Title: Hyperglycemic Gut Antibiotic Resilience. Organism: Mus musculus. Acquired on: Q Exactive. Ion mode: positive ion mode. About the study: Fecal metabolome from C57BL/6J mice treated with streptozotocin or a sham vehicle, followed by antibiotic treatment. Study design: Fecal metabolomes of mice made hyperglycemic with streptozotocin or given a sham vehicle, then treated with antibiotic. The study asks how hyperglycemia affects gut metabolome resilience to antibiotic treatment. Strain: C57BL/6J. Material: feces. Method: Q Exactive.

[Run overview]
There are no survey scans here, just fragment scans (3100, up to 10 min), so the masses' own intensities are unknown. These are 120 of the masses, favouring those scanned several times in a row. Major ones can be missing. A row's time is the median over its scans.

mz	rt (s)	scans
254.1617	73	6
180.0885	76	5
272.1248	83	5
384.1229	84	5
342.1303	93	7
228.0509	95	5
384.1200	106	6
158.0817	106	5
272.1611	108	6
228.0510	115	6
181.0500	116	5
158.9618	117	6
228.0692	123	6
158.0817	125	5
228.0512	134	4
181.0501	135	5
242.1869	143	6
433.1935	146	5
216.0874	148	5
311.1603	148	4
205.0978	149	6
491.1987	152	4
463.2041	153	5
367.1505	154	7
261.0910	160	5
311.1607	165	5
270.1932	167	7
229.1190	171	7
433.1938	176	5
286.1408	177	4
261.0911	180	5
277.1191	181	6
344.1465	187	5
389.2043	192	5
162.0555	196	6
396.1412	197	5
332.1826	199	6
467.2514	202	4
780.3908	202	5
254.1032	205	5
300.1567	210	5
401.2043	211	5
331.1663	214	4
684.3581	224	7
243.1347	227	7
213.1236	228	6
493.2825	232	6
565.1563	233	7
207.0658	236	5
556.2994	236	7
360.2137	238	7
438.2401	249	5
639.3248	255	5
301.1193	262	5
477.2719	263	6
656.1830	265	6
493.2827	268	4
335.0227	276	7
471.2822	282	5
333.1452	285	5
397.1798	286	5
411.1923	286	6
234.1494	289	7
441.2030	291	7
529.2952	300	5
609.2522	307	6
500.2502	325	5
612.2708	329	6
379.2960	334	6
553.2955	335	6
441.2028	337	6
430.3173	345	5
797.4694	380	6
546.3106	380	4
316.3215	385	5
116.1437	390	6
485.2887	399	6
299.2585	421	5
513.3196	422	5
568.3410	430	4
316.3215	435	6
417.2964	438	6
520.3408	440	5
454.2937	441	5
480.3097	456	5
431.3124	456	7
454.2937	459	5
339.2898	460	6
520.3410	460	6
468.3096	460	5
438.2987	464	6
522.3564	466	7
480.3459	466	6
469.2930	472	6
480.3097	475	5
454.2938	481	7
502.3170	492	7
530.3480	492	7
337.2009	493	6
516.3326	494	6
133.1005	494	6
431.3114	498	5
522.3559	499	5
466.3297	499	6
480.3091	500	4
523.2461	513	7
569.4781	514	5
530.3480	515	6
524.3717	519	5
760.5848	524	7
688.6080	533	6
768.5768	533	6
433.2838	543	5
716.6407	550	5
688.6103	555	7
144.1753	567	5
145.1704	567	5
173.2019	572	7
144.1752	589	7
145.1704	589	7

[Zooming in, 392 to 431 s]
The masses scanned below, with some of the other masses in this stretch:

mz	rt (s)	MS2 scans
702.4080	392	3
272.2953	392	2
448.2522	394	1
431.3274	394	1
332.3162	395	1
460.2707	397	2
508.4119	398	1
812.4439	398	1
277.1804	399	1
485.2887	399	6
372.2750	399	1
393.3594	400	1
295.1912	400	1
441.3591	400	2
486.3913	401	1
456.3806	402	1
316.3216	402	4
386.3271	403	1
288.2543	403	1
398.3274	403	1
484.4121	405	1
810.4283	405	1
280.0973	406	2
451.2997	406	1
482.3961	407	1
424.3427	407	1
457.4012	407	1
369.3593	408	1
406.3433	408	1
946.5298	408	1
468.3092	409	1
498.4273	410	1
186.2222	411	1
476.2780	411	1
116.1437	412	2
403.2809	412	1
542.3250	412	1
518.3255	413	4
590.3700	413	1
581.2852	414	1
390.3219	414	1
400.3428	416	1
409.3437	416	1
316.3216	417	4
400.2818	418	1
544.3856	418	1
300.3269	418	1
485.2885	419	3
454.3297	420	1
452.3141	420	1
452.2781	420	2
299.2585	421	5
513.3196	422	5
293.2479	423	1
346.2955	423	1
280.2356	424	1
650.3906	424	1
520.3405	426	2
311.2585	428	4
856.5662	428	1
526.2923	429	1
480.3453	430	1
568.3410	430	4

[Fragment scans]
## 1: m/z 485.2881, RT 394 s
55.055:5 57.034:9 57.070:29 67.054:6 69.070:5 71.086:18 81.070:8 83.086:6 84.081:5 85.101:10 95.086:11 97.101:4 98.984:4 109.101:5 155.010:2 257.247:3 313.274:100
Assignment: Tentatively the lipid LPG 16:0 (C22H45O9P, [M+H]+).
Assigned peaks:
- 55.055 = C4H7+
- 57.034 = C3H5O+
- 57.070 = C4H9+
- 67.054 = C5H7+
- 69.070 = C5H9+
- 71.086 = C5H11+
- 81.070 = C6H9+
- 83.086 = C6H11+
- 85.101 = C6H13+
- 95.086 = C7H11+
- 97.101 = C7H13+
- 109.101 = C8H13+
- 313.274 = C19H37O3+

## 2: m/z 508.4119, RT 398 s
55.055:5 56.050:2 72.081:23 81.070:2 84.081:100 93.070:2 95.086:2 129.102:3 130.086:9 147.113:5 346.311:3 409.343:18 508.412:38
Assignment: Ion C29H54N3O4+, likely [M+H]+ of C29H53N3O4; structure open. Likely class: Carboxylic acids and derivatives.
Assigned peaks:
- 55.055 = C4H7+
- 72.081 = C4H10N+
- 84.081 = C5H10N+
- 130.086 = C6H12NO2+
- 147.113 = C6H15N2O2+
- 409.343 = C24H45N2O3+
- 508.412 = precursor
Ranked candidates for C29H53N3O4 [M+H]+:
- CCCCCC=CCC=CCCCCCCCC(=O)NC(CCCCN)C(=O)NC(C(=O)O)C(C)C (in silico), p=0.07
- CCCCCC=CCC=CCCCCCCCC(=O)NC(C(=O)NC(CCCCN)C(=O)O)C(C)C (in silico), p=0.03
- CCCCCC=CCC=CCCCCCCCC(=O)NCCCCC(NC(=O)C(N)C(C)C)C(=O)O (in silico), p=0.03
- not listed, p=0.87

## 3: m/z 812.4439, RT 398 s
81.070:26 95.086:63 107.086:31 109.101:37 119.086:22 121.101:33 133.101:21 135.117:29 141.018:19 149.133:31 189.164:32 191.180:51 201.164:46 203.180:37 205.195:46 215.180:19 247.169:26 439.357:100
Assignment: Tentatively Betavulgaroside IV, CC1(C)CCC2(C(=O)O)CCC3(C)C(=CCC4C5(C)CCC(OC6OC(C(=O)O)C(O)C(OC(OCC(=O)O)C(O)C(=O)O)C6O)C(C)(C)C5CCC43C)C2C1 or a related isomer (C41H62O15, [M+NH4]+).
Assigned peaks:
- 81.070 = C6H9+
- 95.086 = C7H11+
- 107.086 = C8H11+
- 109.101 = C8H13+
- 119.086 = C9H11+
- 121.101 = C9H13+
- 133.101 = C10H13+
- 135.117 = C10H15+
- 141.018 = C6H5O4+
- 149.133 = C11H17+
- 189.164 = C14H21+
- 191.180 = C14H23+
- 201.164 = C15H21+
- 203.180 = C15H23+
- 205.195 = C15H25+
- 215.180 = C16H23+
- 247.169 = C16H23O2+
- 439.357 = C30H47O2+
Ranked candidates for C41H62O15 [M+NH4]+:
- Betavulgaroside IV, CC1(C)CCC2(C(=O)O)CCC3(C)C(=CCC4C5(C)CCC(OC6OC(C(=O)O)C(O)C(OC(OCC(=O)O)C(O)C(=O)O)C6O)C(C)(C)C5CCC43C)C2C1, p=0.43
- CC1C(OC2OC(C(=O)O)C(O)C(O)C2OC2OC(C(=O)O)C(O)C(O)C2O)CCC2(C)C1CCC1(C)C2CC=C2C3CC(C)(C(=O)O)CCC3(C)CCC21C, p=0.07
- not listed, p=0.50

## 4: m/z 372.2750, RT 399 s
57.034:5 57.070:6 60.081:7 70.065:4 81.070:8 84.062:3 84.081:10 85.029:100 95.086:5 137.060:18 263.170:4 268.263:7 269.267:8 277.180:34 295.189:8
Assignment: acylcarnitine; CAR 13:1;O; C20H37NO5; [M+H]+.
Assigned peaks:
- 57.034 = C3H5O+
- 57.070 = C4H9+
- 60.081 = C3H10N+
- 81.070 = C6H9+
- 84.081 = C5H10N+
- 85.029 = C4H5O2+
- 95.086 = C7H11+
- 137.060 = C8H9O2+
- 268.263 = C17H34NO+
- 277.180 = C17H25O3+
- 295.189 = C17H27O4+

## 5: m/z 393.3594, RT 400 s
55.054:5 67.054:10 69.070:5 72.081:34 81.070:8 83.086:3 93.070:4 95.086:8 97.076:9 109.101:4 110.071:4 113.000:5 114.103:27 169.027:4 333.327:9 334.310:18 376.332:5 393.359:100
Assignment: Ion C23H45N4O+, likely [M+H]+ of C23H44N4O; structure open.
Assigned peaks:
- 55.054 = C4H7+
- 67.054 = C5H7+
- 69.070 = C5H9+
- 72.081 = C4H10N+
- 81.070 = C6H9+
- 83.086 = C6H11+
- 93.070 = C7H9+
- 95.086 = C7H11+
- 97.076 = C5H9N2+
- 109.101 = C8H13+
- 110.071 = C5H8N3+
- 114.103 = C5H12N3+
- 333.327 = C22H41N2+
- 376.332 = C23H42N3O+
- 393.359 = precursor

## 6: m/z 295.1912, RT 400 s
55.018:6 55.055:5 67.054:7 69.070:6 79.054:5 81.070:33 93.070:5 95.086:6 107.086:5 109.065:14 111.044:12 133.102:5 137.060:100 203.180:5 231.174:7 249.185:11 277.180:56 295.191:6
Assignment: Ion C17H27O4+, likely [M+H]+ of C17H26O4; structure open.
Assigned peaks:
- 55.018 = C3H3O+
- 55.055 = C4H7+
- 67.054 = C5H7+
- 69.070 = C5H9+
- 79.054 = C6H7+
- 81.070 = C6H9+
- 93.070 = C7H9+
- 95.086 = C7H11+
- 107.086 = C8H11+
- 109.065 = C7H9O+
- 111.044 = C6H7O2+
- 133.102 = C10H13+
- 137.060 = C8H9O2+
- 203.180 = C15H23+
- 231.174 = C16H23O+
- 249.185 = C16H25O2+
- 277.180 = C17H25O3+
- 295.191 = precursor

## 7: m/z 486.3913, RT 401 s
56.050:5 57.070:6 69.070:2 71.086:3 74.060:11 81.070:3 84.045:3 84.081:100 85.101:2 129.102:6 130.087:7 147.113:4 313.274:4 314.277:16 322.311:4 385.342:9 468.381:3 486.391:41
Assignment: Ion C26H52N3O5+, likely [M+H]+ of C26H51N3O5; structure open.
Assigned peaks:
- 56.050 = C3H6N+
- 57.070 = C4H9+
- 74.060 = C3H8NO+
- 84.081 = C5H10N+
- 129.102 = C6H13N2O+
- 130.087 = C6H12NO2+
- 322.311 = C21H40NO+
- 385.342 = C22H45N2O3+
- 486.391 = precursor
Ranked candidates for C26H51N3O5 [M+H]+:
- CCCCCCCCCCCCCCCC(=O)NC(CCCCN)C(=O)NC(C(=O)O)C(C)O, p=0.14
- CCCCCCCCCCCCCCCC(=O)NCCCCC(N)C(=O)NC(C(=O)O)C(C)O (in silico), p=0.05
- not listed, p=0.81

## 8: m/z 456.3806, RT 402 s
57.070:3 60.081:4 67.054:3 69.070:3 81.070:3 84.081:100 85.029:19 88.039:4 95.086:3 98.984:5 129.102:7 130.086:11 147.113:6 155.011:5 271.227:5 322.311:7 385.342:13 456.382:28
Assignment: Ion C25H50N3O4+, likely [M+H]+ of C25H49N3O4; structure open.
Assigned peaks:
- 60.081 = C3H10N+
- 84.081 = C5H10N+
- 85.029 = C4H5O2+
- 88.039 = C3H6NO2+
- 129.102 = C6H13N2O+
- 130.086 = C6H12NO2+
- 147.113 = C6H15N2O2+
- 271.227 = C16H31O3+
- 322.311 = C21H40NO+
- 385.342 = C22H45N2O3+
- 456.382 = precursor

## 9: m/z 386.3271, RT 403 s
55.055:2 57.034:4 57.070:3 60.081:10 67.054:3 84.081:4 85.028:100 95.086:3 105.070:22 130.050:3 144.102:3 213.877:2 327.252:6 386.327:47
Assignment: Lipid: CAR 15:0 (C22H43NO4, [M+H]+).
Assigned peaks:
- 57.034 = C3H5O+
- 60.081 = C3H10N+
- 85.028 = C4H5O2+
- 105.070 = C8H9+
- 327.252 = C19H35O4+
- 386.327 = precursor

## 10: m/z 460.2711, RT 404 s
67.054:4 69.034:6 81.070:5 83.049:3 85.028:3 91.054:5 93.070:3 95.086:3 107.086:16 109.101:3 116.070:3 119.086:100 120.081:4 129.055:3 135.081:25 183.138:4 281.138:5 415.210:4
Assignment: Best ion formula, uncertain: C26H38NO6+. A better scan would help confirm this.
Assigned peaks:
- 69.034 = C4H5O+
- 81.070 = C6H9+
- 91.054 = C7H7+
- 107.086 = C8H11+
- 119.086 = C9H11+
- 135.081 = C9H11O+
- 281.138 = C15H21O5+

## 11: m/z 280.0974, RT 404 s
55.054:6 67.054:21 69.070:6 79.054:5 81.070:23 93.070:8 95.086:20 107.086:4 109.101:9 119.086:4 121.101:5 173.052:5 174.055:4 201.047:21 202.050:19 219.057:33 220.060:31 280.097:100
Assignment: Mass differences fit C6H6 to 202.050. Small ions: 95.086 C7H11+, 93.070 C7H9+, 81.070 C6H9+, 79.054 C6H7+, 69.070 C5H9+, 67.054 C5H7+, 55.054 C4H7+.

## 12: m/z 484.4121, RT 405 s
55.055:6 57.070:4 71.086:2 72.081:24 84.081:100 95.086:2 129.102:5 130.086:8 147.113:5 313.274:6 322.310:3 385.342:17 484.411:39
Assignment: Ion C27H54N3O4+, likely [M+H]+ of C27H53N3O4; structure open.
Assigned peaks:
- 55.055 = C4H7+
- 72.081 = C4H10N+
- 84.081 = C5H10N+
- 129.102 = C6H13N2O+
- 130.086 = C6H12NO2+
- 147.113 = C6H15N2O2+
- 313.274 = C19H37O3+
- 385.342 = C22H45N2O3+
- 484.411 = precursor

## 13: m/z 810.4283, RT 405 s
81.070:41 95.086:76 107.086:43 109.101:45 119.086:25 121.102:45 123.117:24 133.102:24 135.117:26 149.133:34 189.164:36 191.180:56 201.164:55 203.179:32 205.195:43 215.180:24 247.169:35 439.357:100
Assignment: Best ion formula, uncertain: C41H64NO15+.
Assigned peaks:
- 81.070 = C6H9+
- 95.086 = C7H11+
- 107.086 = C8H11+
- 109.101 = C8H13+
- 119.086 = C9H11+
- 121.102 = C9H13+
- 123.117 = C9H15+
- 133.102 = C10H13+
- 135.117 = C10H15+
- 149.133 = C11H17+
- 189.164 = C14H21+
- 191.180 = C14H23+
- 201.164 = C15H21+
- 203.179 = C15H23+
- 205.195 = C15H25+
- 215.180 = C16H23+
- 247.169 = C16H23O2+
- 439.357 = C30H47O2+
Ranked candidates for C41H60O15 [M+NH4]+:
- Betavulgaroside II, CC1(C)CCC2(C(=O)O)CCC3(C)C(=CCC4C5(C)CCC(OC6OC(C(=O)O)C7OC(O)(C(=O)O)C(OCC(=O)O)OC7C6O)C(C)(C)C5CCC43C)C2C1, p=0.19
- CC1(C)CCC2(C(=O)OC3OC(C(=O)O)C(O)C(O)C3O)CCC3(C)C(=CCC4C5(C)CCC(OC6OC(C(=O)O)C(=O)OC6O)C(C)(C)C5CCC43C)C2C1 (in silico), p=0.04
- not listed, p=0.77

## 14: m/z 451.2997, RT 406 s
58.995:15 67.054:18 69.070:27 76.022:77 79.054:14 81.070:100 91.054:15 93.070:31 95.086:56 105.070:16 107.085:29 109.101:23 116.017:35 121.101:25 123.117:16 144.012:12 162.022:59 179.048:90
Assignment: Ion C25H43N2O3S+, likely [M+H]+ of C25H42N2O3S; structure open.
Assigned peaks:
- 58.995 = C2H3S+
- 67.054 = C5H7+
- 69.070 = C5H9+
- 76.022 = C2H6NS+
- 79.054 = C6H7+
- 81.070 = C6H9+
- 91.054 = C7H7+
- 93.070 = C7H9+
- 95.086 = C7H11+
- 105.070 = C8H9+
- 107.085 = C8H11+
- 109.101 = C8H13+
- 116.017 = C4H6NOS+
- 121.101 = C9H13+
- 123.117 = C9H15+
- 144.012 = C5H6NO2S+
- 162.022 = C5H8NO3S+
Ranked candidates for C25H42N2O3S [M+H]+:
- S-[(2E,6E,10E)-geranylgeranyl]-cysteinylglycine, CC(C)=CCCC(C)=CCCC(C)=CCCC(C)=CCSCC(N)C(=O)NCC(=O)O, p=0.47
- not listed, p=0.53

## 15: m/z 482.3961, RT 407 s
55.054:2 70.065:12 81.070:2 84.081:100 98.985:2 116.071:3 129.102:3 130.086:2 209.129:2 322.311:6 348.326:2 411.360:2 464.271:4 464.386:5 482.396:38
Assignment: Tentative formulas, best first: C27H52N3O4+, score 0.88. If right, neutral C27H51N3O4, [M+H]+. Under C27H52N3O4+: fragments: 464.386 C27H50N3O3+, 322.311 C21H40NO+, 84.081 C5H10N+, 70.065 C4H8N+.

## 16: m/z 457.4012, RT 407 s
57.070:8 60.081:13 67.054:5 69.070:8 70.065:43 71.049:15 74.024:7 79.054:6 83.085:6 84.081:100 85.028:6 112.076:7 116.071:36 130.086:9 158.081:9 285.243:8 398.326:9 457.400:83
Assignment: Tentative formulas, best first: C26H53N2O4+, score 0.63. If right, neutral C26H52N2O4, [M+H]+. Under C26H53N2O4+: fragments: 398.326 C23H44NO4+, 285.243 C17H33O3+, 158.081 C7H12NO3+, 130.086 C6H12NO2+, 116.071 C5H10NO2+, 112.076 C6H10NO+, 85.028 C4H5O2+, 84.081 C5H10N+, 83.085 C6H11+, 79.054 C6H7+, 74.024 C2H4NO2+, 71.049 C4H7O+, 70.065 C4H8N+, 69.070 C5H9+, 67.054 C5H7+, 60.081 C3H10N+, 57.070 C4H9+.

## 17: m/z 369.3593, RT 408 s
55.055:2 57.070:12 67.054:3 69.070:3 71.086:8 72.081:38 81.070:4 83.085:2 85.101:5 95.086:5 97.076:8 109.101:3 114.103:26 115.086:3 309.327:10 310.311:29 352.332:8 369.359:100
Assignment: Ion C21H45N4O+, likely [M+H]+ of C21H44N4O; structure open.
Assigned peaks:
- 55.055 = C4H7+
- 57.070 = C4H9+
- 67.054 = C5H7+
- 69.070 = C5H9+
- 71.086 = C5H11+
- 72.081 = C4H10N+
- 81.070 = C6H9+
- 83.085 = C6H11+
- 85.101 = C6H13+
- 95.086 = C7H11+
- 97.076 = C5H9N2+
- 109.101 = C8H13+
- 114.103 = C5H12N3+
- 115.086 = C5H11N2O+
- 309.327 = C20H41N2+
- 310.311 = C20H40NO+
- 352.332 = C21H42N3O+
- 369.359 = precursor
Ranked candidates for C21H44N4O [M+H]+:
- N-[4-(diaminomethylideneamino)butyl]hexadecanamide, CCCCCCCCCCCCCCCC(=O)NCCCCN=C(N)N, p=0.18
- not listed, p=0.82

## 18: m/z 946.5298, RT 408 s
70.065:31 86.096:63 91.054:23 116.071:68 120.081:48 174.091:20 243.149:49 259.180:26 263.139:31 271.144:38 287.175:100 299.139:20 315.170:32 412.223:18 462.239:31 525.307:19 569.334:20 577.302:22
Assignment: Small ions: 120.081 C8H10N+, 116.071 C5H10NO2+, 91.054 C7H7+, 86.096 C5H12N+, 70.065 C4H8N+. Possible markers: 120.081 (phenylalanine immonium), 91.054 (benzyl or tropylium), 86.096 (leucine or isoleucine immonium).

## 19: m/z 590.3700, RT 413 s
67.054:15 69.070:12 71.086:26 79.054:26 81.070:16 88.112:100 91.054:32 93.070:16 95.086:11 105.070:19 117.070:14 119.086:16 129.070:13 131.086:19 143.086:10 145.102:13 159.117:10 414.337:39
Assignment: Mass differences fit C6H8O6 to 414.337. Tentative formulas, best first: C33H52NO8+, score 0.80. Under C33H52NO8+: peaks explained: 414.337 C27H44NO2+, 159.117 C12H15+, 145.102 C11H13+, 143.086 C11H11+, 131.086 C10H11+, 129.070 C10H9+, 119.086 C9H11+, 117.070 C9H9+, 105.070 C8H9+, 95.086 C7H11+, 93.070 C7H9+, 91.054 C7H7+, 81.070 C6H9+, 79.054 C6H7+, 71.086 C5H11+, 69.070 C5H9+, 67.054 C5H7+.

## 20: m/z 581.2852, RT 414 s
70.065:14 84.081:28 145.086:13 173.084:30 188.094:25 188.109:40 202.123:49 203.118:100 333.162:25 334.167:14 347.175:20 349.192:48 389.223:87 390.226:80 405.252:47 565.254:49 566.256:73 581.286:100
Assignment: Mass differences fit C6H8O6 to 405.252. Small ions: 145.086 C7H13O3+, 84.081 C5H10N+, 70.065 C4H8N+. Possible markers: 84.081 (lysine or pipecolate immonium).

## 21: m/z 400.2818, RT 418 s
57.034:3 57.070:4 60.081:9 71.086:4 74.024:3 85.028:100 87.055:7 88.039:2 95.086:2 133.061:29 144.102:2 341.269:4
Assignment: Tentative formulas, best first: C20H38N3O5+, score 0.82. If right, neutral C20H37N3O5, [M+H]+. Under C20H38N3O5+: peaks explained: 133.061 C4H9N2O3+, 87.055 C3H7N2O+, 85.028 C4H5O2+, 60.081 C3H10N+, 57.070 C4H9+.

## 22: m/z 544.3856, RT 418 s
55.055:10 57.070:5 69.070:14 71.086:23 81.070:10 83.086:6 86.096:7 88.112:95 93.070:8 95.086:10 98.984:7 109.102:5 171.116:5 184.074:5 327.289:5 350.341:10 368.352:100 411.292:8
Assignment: Best ion formula, uncertain: C29H54NO8+.
Assigned peaks:
- 55.055 = C4H7+
- 57.070 = C4H9+
- 69.070 = C5H9+
- 71.086 = C5H11+
- 81.070 = C6H9+
- 83.086 = C6H11+
- 86.096 = C5H12N+
- 88.112 = C5H14N+
- 93.070 = C7H9+
- 95.086 = C7H11+
- 109.102 = C8H13+
- 171.116 = C13H15+
- 327.289 = C20H39O3+
- 350.341 = C23H44NO+
- 368.352 = C23H46NO2+

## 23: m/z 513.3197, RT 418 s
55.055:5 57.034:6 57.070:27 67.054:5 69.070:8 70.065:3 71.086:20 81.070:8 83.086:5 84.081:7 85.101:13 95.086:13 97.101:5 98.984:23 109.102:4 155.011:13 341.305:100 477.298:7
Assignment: Probably LPG 18:0, C24H49O9P, as [M+H]+.
Assigned peaks:
- 55.055 = C4H7+
- 57.034 = C3H5O+
- 57.070 = C4H9+
- 67.054 = C5H7+
- 69.070 = C5H9+
- 71.086 = C5H11+
- 81.070 = C6H9+
- 83.086 = C6H11+
- 85.101 = C6H13+
- 95.086 = C7H11+
- 97.101 = C7H13+
- 98.984 = H4O4P+
- 109.102 = C8H13+
- 155.011 = C3H8O5P+
- 341.305 = C21H41O3+
- 477.298 = C24H46O7P+

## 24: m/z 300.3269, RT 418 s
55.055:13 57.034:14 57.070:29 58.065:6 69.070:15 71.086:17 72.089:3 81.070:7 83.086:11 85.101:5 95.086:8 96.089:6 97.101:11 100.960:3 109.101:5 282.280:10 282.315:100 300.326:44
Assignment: Tentatively the lipid SPB 19:0;O (C19H41NO, [M+H]+).
Assigned peaks:
- 55.055 = C4H7+
- 57.034 = C3H5O+
- 57.070 = C4H9+
- 58.065 = C3H8N+
- 69.070 = C5H9+
- 71.086 = C5H11+
- 81.070 = C6H9+
- 83.086 = C6H11+
- 85.101 = C6H13+
- 95.086 = C7H11+
- 97.101 = C7H13+
- 109.101 = C8H13+
- 282.315 = C19H40N+
- 300.326 = precursor

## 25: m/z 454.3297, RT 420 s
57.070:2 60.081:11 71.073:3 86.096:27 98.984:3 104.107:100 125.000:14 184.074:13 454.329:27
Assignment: Probably LPC O-14:0, C22H48NO6P, as [M+H]+.
Assigned peaks:
- 60.081 = C3H10N+
- 86.096 = C5H12N+
- 104.107 = C5H14NO+
- 125.000 = C2H6O4P+
- 184.074 = C5H15NO4P+
- 454.329 = precursor

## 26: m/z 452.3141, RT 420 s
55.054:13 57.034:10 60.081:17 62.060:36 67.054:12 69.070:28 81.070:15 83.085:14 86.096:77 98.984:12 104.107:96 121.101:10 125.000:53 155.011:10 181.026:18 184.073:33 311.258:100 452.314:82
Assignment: Tentatively the lipid LPC O-14:1 (C22H46NO6P, [M+H]+).
Assigned peaks:
- 55.054 = C4H7+
- 57.034 = C3H5O+
- 60.081 = C3H10N+
- 62.060 = C2H8NO+
- 67.054 = C5H7+
- 69.070 = C5H9+
- 81.070 = C6H9+
- 83.085 = C6H11+
- 86.096 = C5H12N+
- 98.984 = H4O4P+
- 104.107 = C5H14NO+
- 121.101 = C9H13+
- 125.000 = C2H6O4P+
- 155.011 = C3H8O5P+
- 181.026 = C5H10O5P+
- 184.073 = C5H15NO4P+
- 311.258 = C19H35O3+
- 452.314 = precursor

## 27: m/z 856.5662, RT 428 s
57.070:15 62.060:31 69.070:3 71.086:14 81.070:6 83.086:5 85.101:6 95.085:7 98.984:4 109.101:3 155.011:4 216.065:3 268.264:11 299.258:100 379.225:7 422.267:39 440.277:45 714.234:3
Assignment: Small ions: 95.085 C7H11+, 85.101 C6H13+, 81.070 C6H9+, 71.086 C5H11+, 62.060 C2H8NO+, 57.070 C4H9+.

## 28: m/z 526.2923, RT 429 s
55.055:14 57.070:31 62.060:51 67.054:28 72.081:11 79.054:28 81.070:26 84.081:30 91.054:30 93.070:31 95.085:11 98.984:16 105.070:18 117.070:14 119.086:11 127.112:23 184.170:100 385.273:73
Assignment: Best ion formula, uncertain: C27H45NO7P+. A better scan would help confirm this.
Assigned peaks:
- 55.055 = C4H7+
- 57.070 = C4H9+
- 62.060 = C2H8NO+
- 67.054 = C5H7+
- 72.081 = C4H10N+
- 79.054 = C6H7+
- 81.070 = C6H9+
- 84.081 = C5H10N+
- 91.054 = C7H7+
- 93.070 = C7H9+
- 95.085 = C7H11+
- 98.984 = H4O4P+
- 105.070 = C8H9+
- 117.070 = C9H9+
- 119.086 = C9H11+
- 127.112 = C8H15O+
- 184.170 = C11H22NO+
- 385.273 = C25H37O3+

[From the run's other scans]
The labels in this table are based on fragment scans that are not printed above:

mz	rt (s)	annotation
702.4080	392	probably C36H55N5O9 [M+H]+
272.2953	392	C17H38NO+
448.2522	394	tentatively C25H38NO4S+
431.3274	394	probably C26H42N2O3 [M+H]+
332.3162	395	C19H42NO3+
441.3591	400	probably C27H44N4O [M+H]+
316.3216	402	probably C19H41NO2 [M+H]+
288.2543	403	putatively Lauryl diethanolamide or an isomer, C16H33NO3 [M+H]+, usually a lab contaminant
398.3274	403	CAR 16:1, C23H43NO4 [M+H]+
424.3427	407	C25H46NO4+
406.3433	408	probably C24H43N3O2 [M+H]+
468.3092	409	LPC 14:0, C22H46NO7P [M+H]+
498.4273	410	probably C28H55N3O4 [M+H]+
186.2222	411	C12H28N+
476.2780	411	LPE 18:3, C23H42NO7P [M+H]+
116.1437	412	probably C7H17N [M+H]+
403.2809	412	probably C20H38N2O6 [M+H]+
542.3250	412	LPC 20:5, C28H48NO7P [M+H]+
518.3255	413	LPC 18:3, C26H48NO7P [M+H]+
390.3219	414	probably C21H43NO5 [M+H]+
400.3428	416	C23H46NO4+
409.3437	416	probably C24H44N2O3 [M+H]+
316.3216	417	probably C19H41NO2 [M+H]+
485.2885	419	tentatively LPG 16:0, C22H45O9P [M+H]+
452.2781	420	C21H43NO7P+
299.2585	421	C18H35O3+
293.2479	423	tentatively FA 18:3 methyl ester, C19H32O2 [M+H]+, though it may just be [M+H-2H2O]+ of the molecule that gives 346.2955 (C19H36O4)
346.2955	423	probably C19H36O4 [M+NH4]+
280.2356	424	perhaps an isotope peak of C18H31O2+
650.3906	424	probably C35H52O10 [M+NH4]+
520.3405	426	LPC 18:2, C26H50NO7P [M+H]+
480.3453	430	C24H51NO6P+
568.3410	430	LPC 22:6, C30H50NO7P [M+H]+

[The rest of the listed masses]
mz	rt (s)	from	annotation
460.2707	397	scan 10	tentatively C26H38NO6+
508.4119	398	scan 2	probably C29H53N3O4 [M+H]+
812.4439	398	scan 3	tentatively Betavulgaroside IV or an isomer, C41H62O15 [M+NH4]+
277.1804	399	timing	probably [M+H-H2O]+ of the molecule that gives 295.1912 (C17H26O4)
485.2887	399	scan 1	tentatively LPG 16:0, C22H45O9P [M+H]+
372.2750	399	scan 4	CAR 13:1;O, C20H37NO5 [M+H]+
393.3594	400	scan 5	probably C23H44N4O [M+H]+
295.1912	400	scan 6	probably C17H26O4 [M+H]+
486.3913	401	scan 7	probably C26H51N3O5 [M+H]+
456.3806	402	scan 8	probably C25H49N3O4 [M+H]+
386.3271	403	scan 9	CAR 15:0, C22H43NO4 [M+H]+
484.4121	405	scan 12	probably C27H53N3O4 [M+H]+
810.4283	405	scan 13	tentatively C41H64NO15+
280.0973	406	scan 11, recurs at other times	no label (perhaps background, or a peak's tail)
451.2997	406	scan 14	probably C25H42N2O3S [M+H]+
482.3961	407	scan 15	no label
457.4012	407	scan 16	no label
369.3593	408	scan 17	probably C21H44N4O [M+H]+
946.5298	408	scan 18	no label
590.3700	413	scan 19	no label
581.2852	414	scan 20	no label
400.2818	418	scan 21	no label
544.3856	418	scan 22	tentatively C29H54NO8+
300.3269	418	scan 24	tentatively SPB 19:0;O, C19H41NO [M+H]+
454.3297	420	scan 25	likely LPC O-14:0, C22H48NO6P [M+H]+
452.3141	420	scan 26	tentatively LPC O-14:1, C22H46NO6P [M+H]+
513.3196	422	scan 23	likely LPG 18:0, C24H49O9P [M+H]+
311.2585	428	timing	probably [M+H-H2O]+ of the molecule that gives 346.2955 (C19H36O4)
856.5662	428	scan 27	no label
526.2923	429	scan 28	tentatively C27H45NO7P+

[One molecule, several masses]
- At 400 s, 2 masses probably come from one molecule, C17H26O4: 295.1912 [M+H]+ and 277.1804 [M+H-H2O]+.
- At 423 s, 2 masses probably come from one molecule, C19H36O4: 346.2955 [M+NH4]+ and 311.2585 [M+H-H2O]+.